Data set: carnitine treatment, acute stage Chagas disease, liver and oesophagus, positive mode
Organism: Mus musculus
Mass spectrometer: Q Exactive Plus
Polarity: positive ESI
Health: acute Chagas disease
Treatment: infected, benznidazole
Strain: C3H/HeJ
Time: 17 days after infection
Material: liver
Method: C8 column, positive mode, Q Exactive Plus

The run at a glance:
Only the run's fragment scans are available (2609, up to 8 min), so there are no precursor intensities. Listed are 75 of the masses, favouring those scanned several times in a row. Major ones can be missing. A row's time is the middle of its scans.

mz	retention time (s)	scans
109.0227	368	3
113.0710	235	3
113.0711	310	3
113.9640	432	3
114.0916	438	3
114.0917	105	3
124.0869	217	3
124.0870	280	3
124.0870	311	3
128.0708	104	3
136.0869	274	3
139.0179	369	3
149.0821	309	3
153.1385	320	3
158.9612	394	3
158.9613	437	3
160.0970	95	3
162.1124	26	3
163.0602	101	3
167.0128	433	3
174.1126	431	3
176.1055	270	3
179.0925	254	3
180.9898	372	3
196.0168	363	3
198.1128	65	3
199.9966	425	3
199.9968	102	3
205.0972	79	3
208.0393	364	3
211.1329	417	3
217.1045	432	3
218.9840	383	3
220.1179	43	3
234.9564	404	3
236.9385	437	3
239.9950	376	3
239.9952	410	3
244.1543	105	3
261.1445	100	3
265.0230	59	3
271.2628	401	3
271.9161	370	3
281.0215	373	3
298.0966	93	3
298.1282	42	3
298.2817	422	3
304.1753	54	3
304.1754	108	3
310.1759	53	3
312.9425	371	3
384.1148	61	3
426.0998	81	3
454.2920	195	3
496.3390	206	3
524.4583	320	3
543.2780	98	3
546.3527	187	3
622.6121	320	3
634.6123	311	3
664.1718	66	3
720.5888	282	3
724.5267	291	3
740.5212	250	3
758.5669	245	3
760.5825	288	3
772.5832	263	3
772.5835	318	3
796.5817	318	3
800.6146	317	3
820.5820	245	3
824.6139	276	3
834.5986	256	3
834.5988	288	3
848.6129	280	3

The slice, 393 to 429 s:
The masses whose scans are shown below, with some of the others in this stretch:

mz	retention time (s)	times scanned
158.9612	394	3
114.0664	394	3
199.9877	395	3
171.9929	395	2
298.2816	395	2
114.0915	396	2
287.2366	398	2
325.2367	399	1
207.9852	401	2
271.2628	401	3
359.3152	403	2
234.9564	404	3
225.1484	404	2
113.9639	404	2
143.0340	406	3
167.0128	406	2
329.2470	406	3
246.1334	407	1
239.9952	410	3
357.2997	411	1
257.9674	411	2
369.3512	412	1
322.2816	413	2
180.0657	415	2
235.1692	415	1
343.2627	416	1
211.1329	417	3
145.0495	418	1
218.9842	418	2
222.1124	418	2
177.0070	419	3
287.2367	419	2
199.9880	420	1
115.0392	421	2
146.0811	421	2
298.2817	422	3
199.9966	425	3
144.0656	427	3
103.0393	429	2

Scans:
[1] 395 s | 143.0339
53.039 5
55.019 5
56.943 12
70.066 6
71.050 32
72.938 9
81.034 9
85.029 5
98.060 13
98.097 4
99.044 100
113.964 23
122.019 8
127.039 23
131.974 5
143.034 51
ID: Peaks explained: 99.044 C5H7O2+, 81.034 C5H5O+, 71.050 C4H7O+, 53.039 C4H5+. The ion is C6H7O4+.

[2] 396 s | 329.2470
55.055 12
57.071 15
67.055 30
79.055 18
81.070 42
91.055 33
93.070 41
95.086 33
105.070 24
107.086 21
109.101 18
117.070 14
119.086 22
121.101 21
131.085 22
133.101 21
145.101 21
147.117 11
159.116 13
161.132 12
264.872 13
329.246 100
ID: The ion is C22H33O2+.

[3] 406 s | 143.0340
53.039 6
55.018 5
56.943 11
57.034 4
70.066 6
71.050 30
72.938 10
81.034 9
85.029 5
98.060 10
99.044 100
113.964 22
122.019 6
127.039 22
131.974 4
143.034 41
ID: Peaks explained: 99.044 C5H7O2+, 85.029 C4H5O2+, 81.034 C5H5O+, 71.050 C4H7O+, 55.018 C3H3O+, 53.039 C4H5+. The ion is C6H7O4+.

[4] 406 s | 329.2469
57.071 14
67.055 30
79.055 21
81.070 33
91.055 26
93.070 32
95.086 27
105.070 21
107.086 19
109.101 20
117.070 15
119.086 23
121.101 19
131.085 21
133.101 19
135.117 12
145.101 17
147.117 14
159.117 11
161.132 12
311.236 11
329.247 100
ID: Peaks explained: 119.086 C9H11+, 95.086 C7H11+, 93.070 C7H9+, 91.055 C7H7+, 81.070 C6H9+, 67.055 C5H7+. The ion is C22H33O2+.

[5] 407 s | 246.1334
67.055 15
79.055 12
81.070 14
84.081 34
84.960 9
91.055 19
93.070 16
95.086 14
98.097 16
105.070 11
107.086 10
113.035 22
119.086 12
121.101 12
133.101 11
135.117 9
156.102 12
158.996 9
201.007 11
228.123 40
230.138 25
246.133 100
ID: Ion formula probably C11H20NO5+. This ion alone may not settle the call.

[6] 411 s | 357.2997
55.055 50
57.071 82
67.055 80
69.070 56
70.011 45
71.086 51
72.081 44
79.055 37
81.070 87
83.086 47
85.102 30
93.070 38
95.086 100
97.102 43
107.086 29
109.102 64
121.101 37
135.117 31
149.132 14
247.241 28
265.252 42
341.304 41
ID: Fragment formulas: 95.086 C7H11+, 81.070 C6H9+, 67.055 C5H7+, 57.071 C4H9+. Lipid MG 18:1 (C21H40O4, [M+H]+); chains and positions are not fixed.

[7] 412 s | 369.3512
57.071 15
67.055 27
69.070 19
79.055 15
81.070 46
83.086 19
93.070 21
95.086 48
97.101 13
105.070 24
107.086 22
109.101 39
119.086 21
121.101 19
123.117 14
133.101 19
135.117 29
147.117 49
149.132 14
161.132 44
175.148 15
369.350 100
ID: Assigned product ions: 147.117 C11H15+, 95.086 C7H11+. The ion is C27H45+. Likely class: Steroids and steroid derivatives.

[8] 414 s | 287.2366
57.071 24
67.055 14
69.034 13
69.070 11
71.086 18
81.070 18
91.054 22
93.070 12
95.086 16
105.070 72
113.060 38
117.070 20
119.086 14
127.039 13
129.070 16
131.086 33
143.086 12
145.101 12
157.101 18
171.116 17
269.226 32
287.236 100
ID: The ion is C20H31O+.

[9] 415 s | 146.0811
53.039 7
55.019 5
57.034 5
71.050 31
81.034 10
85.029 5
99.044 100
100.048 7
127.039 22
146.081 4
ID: Fragment formulas: 99.044 C5H7O2+, 71.050 C4H7O+. The ion is C6H12NO3+.

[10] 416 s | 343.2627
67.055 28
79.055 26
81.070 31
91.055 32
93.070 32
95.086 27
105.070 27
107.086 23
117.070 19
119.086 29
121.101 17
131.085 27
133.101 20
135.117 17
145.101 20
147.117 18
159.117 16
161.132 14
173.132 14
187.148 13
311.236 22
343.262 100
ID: Assigned product ions: 119.086 C9H11+, 105.070 C8H9+, 93.070 C7H9+, 91.055 C7H7+, 81.070 C6H9+, 67.055 C5H7+. The ion is C23H35O2+. Likely class: Fatty Acyls.

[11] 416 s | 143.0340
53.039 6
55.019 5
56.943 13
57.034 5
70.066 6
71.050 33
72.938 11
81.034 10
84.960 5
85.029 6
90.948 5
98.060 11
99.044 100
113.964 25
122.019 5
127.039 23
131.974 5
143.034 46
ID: Fragment formulas: 99.044 C5H7O2+, 85.029 C4H5O2+, 81.034 C5H5O+, 71.050 C4H7O+, 57.034 C3H5O+, 53.039 C4H5+. The ion is C6H7O4+.

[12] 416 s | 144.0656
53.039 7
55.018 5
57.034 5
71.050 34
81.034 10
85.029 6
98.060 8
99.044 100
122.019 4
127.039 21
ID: Peaks explained: 127.039 C6H7O3+, 99.044 C5H7O2+, 81.034 C5H5O+, 71.050 C4H7O+. The ion is C6H10NO3+.
Structure candidates for C6H6O3 [M+NH4]+, most likely first:
  3-hydroxy-5-methylfuran-2-carbaldehyde, Cc1cc(O)c(C=O)o1: 0.08
  2-methyl-5-methylenefuran-3,4-dione, C=C1OC(C)C(=O)C1=O: 0.07
  something else: 0.85

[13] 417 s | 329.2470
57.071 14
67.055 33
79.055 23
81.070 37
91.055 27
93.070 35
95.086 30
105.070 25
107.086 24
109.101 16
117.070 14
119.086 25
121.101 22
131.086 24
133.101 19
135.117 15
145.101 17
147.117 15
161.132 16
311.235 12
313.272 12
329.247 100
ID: Fragment formulas: 105.070 C8H9+, 95.086 C7H11+, 93.070 C7H9+, 91.055 C7H7+, 81.070 C6H9+, 67.055 C5H7+. The ion is C22H33O2+.

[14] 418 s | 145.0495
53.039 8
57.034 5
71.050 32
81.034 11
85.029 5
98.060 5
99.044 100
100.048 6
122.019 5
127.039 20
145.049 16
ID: Peaks explained: 99.044 C5H7O2+, 71.050 C4H7O+. The ion is C6H9O4+.

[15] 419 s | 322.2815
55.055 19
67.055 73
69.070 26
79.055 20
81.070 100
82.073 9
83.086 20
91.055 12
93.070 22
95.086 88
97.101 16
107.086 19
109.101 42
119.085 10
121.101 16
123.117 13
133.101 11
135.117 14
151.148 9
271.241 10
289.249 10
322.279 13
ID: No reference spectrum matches. No confident formula. By mass alone: 109.101 C8H13+, 95.086 C7H11+, 81.070 C6H9+, 69.070 C5H9+, 67.055 C5H7+.

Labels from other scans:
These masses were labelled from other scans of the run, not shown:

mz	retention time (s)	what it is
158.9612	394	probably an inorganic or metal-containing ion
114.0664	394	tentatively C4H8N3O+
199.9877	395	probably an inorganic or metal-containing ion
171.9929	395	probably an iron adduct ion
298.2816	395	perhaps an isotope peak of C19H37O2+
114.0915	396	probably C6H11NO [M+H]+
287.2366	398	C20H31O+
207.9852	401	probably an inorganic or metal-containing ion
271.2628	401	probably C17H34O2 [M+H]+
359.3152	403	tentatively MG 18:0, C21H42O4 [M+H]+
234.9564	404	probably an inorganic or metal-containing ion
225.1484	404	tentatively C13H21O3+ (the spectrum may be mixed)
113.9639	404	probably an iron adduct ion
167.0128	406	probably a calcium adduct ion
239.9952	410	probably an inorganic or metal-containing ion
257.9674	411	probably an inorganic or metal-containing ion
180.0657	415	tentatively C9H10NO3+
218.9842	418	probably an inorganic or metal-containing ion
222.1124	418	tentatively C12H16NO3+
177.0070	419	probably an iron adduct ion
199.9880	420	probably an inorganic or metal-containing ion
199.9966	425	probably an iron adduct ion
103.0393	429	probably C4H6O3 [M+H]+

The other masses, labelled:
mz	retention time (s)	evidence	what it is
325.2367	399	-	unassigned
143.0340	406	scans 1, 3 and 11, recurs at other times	C6H7O4+ (perhaps background, or a peak's tail)
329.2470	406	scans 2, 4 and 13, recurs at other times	C22H33O2+ (perhaps background, or a peak's tail)
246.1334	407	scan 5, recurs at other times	tentatively C11H20NO5+ (perhaps background, or a peak's tail)
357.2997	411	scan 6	MG 18:1, C21H40O4 [M+H]+
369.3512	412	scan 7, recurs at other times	C27H45+ (perhaps background, or a peak's tail)
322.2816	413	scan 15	unassigned
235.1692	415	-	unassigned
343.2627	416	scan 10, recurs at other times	C23H35O2+ (perhaps background, or a peak's tail)
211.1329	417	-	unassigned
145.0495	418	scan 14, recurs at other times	C6H9O4+ (perhaps background, or a peak's tail)
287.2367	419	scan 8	C20H31O+
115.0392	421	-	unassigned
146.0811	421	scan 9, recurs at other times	C6H12NO3+ (perhaps background, or a peak's tail)
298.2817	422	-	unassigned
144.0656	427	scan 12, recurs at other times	C6H10NO3+ (perhaps background, or a peak's tail)